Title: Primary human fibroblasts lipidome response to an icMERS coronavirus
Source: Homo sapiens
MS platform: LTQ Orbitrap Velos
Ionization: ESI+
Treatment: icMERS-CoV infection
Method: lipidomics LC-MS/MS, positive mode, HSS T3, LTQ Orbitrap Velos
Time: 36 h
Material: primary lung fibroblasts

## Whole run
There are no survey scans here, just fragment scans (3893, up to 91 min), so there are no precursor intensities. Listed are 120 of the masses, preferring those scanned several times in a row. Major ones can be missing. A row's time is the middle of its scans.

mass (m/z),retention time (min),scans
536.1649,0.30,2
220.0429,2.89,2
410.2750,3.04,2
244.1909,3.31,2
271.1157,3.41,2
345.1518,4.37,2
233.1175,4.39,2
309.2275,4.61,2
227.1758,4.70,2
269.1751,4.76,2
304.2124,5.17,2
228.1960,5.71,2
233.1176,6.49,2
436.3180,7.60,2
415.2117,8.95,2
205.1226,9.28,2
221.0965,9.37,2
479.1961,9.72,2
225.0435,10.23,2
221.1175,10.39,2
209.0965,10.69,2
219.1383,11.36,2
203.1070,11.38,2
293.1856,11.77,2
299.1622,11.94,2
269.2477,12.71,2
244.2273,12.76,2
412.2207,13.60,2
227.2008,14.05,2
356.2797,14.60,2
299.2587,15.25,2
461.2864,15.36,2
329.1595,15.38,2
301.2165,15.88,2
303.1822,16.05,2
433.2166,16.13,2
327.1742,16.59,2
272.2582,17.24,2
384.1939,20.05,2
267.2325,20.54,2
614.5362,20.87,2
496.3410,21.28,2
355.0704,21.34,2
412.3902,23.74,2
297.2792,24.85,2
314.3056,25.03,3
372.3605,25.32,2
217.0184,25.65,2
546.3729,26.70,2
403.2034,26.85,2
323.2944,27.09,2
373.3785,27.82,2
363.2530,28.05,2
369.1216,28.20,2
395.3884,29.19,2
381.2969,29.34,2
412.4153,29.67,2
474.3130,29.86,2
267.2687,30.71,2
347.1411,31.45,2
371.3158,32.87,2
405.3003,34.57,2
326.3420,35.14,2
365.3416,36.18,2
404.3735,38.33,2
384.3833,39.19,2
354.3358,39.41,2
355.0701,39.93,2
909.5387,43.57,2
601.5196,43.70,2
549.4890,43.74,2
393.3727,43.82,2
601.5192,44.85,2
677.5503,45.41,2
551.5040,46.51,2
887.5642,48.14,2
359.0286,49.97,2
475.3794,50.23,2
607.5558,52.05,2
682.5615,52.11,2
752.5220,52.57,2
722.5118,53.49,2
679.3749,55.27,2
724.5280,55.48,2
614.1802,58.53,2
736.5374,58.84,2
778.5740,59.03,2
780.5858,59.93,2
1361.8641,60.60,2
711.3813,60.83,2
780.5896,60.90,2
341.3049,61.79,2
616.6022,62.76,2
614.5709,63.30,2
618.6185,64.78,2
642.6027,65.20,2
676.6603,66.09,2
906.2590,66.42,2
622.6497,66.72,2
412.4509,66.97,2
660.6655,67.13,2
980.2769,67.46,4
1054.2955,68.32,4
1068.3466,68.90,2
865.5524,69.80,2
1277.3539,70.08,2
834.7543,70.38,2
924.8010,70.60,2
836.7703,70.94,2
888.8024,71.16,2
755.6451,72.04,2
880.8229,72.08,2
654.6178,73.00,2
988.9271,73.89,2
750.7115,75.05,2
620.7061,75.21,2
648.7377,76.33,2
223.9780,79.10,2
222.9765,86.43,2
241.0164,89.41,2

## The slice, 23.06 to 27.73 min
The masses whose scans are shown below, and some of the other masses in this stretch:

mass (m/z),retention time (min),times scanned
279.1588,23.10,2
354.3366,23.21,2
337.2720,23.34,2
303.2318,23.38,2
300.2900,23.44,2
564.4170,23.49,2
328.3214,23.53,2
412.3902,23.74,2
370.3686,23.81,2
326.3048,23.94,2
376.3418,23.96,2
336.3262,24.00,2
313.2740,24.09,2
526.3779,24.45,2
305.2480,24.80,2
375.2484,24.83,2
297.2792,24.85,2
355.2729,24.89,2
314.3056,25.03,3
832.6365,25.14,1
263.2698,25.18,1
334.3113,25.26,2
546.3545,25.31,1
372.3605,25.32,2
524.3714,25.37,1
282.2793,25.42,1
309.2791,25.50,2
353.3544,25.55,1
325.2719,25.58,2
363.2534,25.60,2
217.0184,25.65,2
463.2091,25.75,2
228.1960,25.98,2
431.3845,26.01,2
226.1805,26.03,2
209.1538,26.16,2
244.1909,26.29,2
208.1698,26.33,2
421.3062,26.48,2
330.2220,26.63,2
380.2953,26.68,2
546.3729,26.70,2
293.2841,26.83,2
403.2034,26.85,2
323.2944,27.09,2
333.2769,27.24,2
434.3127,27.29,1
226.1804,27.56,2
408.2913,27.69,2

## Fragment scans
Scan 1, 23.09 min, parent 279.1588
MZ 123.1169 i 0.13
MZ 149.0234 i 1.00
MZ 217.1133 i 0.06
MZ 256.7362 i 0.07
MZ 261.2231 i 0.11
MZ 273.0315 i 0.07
[M+H]+ of C16H22O4; a weak lead is Dibutyl phthalate, CCCCOC(=O)c1ccccc1C(=O)OCCCC or something close to it.
Fragment ions: 149.0234 C8H5O3+; 123.1169 C9H15+

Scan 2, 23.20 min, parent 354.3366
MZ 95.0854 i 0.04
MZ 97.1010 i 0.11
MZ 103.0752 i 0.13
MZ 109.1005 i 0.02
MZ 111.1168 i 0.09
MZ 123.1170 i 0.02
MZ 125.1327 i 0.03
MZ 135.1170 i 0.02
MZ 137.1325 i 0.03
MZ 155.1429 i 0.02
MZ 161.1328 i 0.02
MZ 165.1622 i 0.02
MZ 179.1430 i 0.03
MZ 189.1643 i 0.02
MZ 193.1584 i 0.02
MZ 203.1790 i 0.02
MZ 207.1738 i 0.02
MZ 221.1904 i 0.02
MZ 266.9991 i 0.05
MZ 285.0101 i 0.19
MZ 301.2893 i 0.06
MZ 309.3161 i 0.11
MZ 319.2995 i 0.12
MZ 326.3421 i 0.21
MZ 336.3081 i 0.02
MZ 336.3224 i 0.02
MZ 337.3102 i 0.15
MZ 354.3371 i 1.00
Likely formula C22H43NO2 ([M+H]+, ion C22H44NO2+).
Fragment ions: 354.3371 precursor; 337.3102 C22H41O2+; 326.3421 C21H44NO+; 319.2995 C22H39O+; 309.3161 C21H41O+; 301.2893 C22H37+; 193.1584 C13H21O+; 189.1643 C14H21+; 179.1430 C12H19O+; 161.1328 C12H17+; 155.1429 C10H19O+; 137.1325 C10H17+; 135.1170 C10H15+; 125.1327 C9H17+; 123.1170 C9H15+; 111.1168 C8H15+; 109.1005 C8H13+; 103.0752 C5H11O2+; 97.1010 C7H13+; 95.0854 C7H11+

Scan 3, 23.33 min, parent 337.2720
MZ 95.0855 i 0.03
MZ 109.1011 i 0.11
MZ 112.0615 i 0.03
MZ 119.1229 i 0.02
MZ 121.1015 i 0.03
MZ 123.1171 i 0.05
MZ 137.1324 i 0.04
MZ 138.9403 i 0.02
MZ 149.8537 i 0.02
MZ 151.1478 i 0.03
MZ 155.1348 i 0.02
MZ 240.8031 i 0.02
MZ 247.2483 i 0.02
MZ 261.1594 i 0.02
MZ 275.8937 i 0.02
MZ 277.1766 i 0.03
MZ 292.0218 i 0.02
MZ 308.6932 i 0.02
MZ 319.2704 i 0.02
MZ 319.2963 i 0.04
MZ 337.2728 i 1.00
Fragments with one fitting formula: 151.1478 C11H19+, 137.1324 C10H17+, 123.1171 C9H15+, 121.1015 C9H13+, 109.1011 C8H13+, 95.0855 C7H11+.

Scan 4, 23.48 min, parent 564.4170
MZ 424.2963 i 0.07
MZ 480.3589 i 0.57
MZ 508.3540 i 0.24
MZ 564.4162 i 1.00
Ion formula probably C35H54N3O3+.
Fragment ions: 564.4162 precursor; 508.3540 C31H46N3O3+; 480.3589 C30H46N3O2+; 424.2963 C26H38N3O2+

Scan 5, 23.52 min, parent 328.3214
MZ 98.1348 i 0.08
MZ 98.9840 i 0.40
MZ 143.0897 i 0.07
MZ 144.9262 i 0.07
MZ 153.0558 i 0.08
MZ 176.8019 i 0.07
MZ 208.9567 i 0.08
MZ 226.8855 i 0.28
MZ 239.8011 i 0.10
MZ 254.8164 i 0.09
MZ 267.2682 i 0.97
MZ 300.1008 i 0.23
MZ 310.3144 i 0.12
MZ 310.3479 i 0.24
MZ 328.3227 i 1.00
The ion is C20H42NO2+.

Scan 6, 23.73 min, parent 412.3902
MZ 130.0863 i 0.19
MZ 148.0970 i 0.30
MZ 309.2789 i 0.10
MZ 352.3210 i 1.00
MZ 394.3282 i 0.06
Fragments with one fitting formula: 148.0970 C6H14NO3+, 130.0863 C6H12NO2+. Ranked ion formulas (unconfirmed): C24H50N3O2+ 0.25.

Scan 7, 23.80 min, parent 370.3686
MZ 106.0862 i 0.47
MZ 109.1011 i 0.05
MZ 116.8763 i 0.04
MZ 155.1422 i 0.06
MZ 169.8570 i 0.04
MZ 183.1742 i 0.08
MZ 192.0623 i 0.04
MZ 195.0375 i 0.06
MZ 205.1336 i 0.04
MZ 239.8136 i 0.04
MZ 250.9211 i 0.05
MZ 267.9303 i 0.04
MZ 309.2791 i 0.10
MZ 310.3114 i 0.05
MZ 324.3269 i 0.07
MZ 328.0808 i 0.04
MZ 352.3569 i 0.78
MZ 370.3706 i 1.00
Losses from the precursor: H2O to 352.3569. Ranked ion formulas (unconfirmed): C23H48NO2+ 0.93. If right, neutral C23H47NO2, [M+H]+. If C23H48NO2+: fragment formulas: 352.3569 C23H46NO+, 324.3269 C21H42NO+, 310.3114 C20H40NO+, 183.1742 C12H23O+, 155.1422 C10H19O+, 109.1011 C8H13+, 106.0862 C4H12NO2+.

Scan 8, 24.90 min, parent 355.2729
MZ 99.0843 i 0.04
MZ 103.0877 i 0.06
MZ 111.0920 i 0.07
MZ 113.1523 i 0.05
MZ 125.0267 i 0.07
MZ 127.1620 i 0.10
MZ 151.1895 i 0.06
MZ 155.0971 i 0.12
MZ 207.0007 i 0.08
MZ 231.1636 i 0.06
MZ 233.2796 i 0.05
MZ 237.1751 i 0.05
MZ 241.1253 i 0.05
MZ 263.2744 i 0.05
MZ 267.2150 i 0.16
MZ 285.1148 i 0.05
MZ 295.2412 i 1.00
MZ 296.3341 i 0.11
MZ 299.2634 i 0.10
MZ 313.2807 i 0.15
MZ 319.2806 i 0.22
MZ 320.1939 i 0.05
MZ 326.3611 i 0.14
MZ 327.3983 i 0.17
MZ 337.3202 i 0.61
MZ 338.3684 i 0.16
Reads as siloxane background ion. A better scan would help confirm this.

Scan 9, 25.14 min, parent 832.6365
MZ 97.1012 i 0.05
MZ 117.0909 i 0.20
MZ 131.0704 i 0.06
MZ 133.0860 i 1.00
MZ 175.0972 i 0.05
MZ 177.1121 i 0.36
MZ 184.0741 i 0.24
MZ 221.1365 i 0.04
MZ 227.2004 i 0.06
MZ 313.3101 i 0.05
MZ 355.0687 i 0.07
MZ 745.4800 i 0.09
[M+NH4]+ of C42H86O14; a weak lead is CCCCCCCCCCCCCCCCOCCOCCOCCOCCOCCOCCOCCOCCOCCOCCOCCOCCOCCO or something close to it.
Ranked candidates for C42H86O14 [M+NH4]+: CCCCCCCCCCCCCCCCOCCOCCOCCOCCOCCOCCOCCOCCOCCOCCOCCOCCOCCO: 46%; something else: 54%
Fragment ions: 313.3101 C20H41O2+; 227.2004 C14H27O2+; 177.1121 C8H17O4+; 175.0972 C8H15O4+; 133.0860 C6H13O3+; 131.0704 C6H11O3+; 117.0909 C6H13O2+; 97.1012 C7H13+

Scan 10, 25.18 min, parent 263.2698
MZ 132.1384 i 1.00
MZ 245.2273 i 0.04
Ion formula probably C14H35N2O2+.
Fragment ions: 132.1384 C7H18NO+

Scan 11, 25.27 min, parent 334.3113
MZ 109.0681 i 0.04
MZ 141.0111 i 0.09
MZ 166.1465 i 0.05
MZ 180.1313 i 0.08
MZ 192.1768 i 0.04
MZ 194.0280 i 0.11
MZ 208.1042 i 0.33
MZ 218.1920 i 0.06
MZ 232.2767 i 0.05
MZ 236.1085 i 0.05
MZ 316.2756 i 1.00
The ion is C22H40NO+. A better scan would help confirm this.
Fragment ions: 316.2756 C22H36O+•

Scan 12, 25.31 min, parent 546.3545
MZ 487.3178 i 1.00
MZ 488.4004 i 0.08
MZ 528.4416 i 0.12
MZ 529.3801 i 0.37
A weak lead: LPC 18:0, C26H54NO7P, [M+Na]+. A better scan would help confirm this.

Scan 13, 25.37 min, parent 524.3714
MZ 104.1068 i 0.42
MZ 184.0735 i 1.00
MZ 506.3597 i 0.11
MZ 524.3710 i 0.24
Elutes with scan 12, and the two masses fit one molecule, C26H54NO7P, as [M+Na]+ there and [M+H]+ here. Lipid: LPC 18:0 (C26H54NO7P, [M+H]+). The spectrum gives chain length, not branching or attachment site.
Fragment ions: 524.3710 precursor; 506.3597 C26H53NO6P+; 184.0735 C5H15NO4P+; 104.1068 C5H14NO+

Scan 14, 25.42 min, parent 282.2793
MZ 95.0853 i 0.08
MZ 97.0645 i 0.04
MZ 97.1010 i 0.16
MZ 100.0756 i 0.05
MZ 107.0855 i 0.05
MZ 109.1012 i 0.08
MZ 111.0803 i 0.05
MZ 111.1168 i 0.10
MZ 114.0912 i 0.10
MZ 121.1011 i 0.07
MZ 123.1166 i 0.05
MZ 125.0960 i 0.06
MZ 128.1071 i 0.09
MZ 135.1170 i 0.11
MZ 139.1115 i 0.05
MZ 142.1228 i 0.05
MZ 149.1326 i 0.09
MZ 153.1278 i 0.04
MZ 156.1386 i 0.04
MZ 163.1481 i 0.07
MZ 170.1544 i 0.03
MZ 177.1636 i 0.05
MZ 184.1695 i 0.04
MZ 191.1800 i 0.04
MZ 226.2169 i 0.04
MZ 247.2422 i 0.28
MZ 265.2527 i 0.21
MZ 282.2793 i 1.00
A weak lead: FA 18:1 amide, C18H35NO, [M+H]+.
Fragment ions: 282.2793 precursor; 265.2527 C18H33O+; 247.2422 C18H31+; 226.2169 C14H28NO+; 184.1695 C11H22NO+; 170.1544 C10H20NO+; 156.1386 C9H18NO+; 153.1278 C10H17O+; 149.1326 C11H17+; 142.1228 C8H16NO+; 139.1115 C9H15O+; 135.1170 C10H15+; 128.1071 C7H14NO+; 125.0960 C8H13O+; 123.1166 C9H15+; 121.1011 C9H13+; 114.0912 C6H12NO+; 111.1168 C8H15+; 111.0803 C7H11O+; 109.1012 C8H13+; 107.0855 C8H11+; 100.0756 C5H10NO+; 97.1010 C7H13+; 97.0645 C6H9O+; 95.0853 C7H11+

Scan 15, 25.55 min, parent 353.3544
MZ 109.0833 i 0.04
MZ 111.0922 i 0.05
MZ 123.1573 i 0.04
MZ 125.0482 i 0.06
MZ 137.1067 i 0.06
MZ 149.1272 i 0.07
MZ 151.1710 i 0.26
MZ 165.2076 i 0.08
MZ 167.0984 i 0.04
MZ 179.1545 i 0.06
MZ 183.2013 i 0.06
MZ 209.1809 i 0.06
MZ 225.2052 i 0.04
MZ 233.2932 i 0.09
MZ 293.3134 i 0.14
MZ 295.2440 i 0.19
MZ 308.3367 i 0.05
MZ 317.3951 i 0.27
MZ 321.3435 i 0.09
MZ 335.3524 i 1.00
Fragments with one fitting formula: 137.1067 C8H13N2+, 111.0922 C6H11N2+.

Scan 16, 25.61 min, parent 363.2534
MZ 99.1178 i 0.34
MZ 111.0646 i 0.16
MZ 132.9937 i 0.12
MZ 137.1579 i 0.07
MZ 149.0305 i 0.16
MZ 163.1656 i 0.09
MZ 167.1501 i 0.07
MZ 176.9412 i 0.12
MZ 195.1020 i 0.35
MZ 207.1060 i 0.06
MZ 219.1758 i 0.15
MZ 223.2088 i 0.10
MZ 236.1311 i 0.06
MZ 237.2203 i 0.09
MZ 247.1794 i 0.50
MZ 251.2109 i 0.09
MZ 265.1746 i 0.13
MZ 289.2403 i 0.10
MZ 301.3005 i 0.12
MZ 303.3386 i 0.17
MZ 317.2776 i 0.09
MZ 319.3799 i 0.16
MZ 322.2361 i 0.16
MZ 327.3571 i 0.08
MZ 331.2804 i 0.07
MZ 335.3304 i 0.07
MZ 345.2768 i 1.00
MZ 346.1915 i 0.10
Ion formula probably C22H35O4+. Much of the strong signal is not assigned to this ion.

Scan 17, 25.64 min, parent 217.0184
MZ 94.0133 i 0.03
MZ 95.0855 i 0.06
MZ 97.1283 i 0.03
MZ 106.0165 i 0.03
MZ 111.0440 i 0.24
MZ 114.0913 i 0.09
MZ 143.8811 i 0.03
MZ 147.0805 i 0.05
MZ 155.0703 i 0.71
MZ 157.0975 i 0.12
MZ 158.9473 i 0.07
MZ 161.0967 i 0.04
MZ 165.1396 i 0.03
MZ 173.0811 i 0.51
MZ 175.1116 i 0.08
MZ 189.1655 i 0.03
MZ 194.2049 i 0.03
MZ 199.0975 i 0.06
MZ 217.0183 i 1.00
Unknown.

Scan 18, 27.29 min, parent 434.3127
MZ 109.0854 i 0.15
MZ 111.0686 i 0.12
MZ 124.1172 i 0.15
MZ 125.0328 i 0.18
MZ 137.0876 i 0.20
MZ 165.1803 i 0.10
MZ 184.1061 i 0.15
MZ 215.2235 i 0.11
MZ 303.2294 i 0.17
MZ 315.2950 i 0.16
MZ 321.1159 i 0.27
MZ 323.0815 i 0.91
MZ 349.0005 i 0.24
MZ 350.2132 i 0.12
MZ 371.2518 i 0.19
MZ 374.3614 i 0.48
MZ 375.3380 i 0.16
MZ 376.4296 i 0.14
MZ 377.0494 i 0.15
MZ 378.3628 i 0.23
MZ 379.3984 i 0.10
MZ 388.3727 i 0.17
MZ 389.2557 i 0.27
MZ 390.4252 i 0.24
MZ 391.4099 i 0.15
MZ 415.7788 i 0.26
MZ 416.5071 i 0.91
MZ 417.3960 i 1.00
Losses from the precursor: C2H7N to 389.2557.

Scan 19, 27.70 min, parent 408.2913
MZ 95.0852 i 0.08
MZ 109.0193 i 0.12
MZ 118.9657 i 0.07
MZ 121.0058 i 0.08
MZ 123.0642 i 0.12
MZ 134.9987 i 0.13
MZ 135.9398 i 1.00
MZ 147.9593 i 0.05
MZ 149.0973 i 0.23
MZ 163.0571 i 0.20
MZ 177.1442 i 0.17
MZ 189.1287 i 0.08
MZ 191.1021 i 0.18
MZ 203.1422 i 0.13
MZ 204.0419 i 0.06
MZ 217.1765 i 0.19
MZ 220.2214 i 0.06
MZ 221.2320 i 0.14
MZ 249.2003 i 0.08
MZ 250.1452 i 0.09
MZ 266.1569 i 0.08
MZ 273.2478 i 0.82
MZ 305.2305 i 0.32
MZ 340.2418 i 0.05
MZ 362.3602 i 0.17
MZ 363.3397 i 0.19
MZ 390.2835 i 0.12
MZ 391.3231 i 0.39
The ion is C24H42NO2S+. A better scan would help confirm this. Much of the strong signal is not assigned to this ion.

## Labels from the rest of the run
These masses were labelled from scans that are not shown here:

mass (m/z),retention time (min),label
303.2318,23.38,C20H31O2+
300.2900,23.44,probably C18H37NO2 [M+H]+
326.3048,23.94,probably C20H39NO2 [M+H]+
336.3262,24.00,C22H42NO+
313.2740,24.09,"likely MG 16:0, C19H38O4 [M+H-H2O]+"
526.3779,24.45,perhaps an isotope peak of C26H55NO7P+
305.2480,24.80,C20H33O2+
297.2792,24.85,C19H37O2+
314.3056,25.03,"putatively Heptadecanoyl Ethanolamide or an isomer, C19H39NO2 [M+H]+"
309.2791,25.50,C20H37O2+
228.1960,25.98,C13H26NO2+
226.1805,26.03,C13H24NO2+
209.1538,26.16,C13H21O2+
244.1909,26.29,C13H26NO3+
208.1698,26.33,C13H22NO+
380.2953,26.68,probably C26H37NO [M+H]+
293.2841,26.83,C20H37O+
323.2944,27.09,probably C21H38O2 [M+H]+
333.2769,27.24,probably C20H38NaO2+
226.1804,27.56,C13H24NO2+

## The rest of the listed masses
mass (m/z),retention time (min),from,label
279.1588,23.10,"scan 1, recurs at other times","tentatively Dibutyl phthalate or an isomer, C16H22O4 [M+H]+, usually a lab contaminant (perhaps background, or a peak's tail)"
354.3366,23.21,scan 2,probably C22H43NO2 [M+H]+
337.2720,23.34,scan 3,unknown
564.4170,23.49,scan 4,tentatively C35H54N3O3+
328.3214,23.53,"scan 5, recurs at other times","probably C20H42NO2+ (perhaps background, or a peak's tail)"
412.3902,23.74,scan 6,unknown
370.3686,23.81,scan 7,unknown
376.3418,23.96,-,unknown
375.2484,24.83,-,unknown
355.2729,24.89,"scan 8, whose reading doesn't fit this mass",unknown
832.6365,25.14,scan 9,"tentatively CCCCCCCCCCCCCCCCOCCOCCOCCOCCOCCOCCOCCOCCOCCOCCOCCOCCOCCO or an isomer, C42H86O14 [M+NH4]+, usually a lab contaminant"
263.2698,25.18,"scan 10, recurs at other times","tentatively C14H35N2O2+ (perhaps background, or a peak's tail)"
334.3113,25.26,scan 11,probably C22H40NO+
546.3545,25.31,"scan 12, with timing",probably [M+Na]+ of the molecule that gives 524.3714 (LPC 18:0)
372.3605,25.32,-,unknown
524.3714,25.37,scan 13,"LPC 18:0, C26H54NO7P [M+H]+"
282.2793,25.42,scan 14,"tentatively FA 18:1 amide, C18H35NO [M+H]+, usually a lab contaminant"
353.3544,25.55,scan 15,unknown
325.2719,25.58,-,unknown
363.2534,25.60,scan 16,tentatively C22H35O4+ (the spectrum may be mixed)
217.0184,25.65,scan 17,unknown
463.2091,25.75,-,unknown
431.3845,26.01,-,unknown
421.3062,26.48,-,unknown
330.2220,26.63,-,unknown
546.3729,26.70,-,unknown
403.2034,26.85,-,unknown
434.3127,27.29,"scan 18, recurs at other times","unknown (perhaps background, or a peak's tail)"
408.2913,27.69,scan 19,probably C24H42NO2S+ (the spectrum may be mixed)

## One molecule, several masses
- At 25.37 min, 2 masses probably come from one molecule, LPC 18:0 (C26H54NO7P): 524.3714 [M+H]+ and 546.3545 [M+Na]+.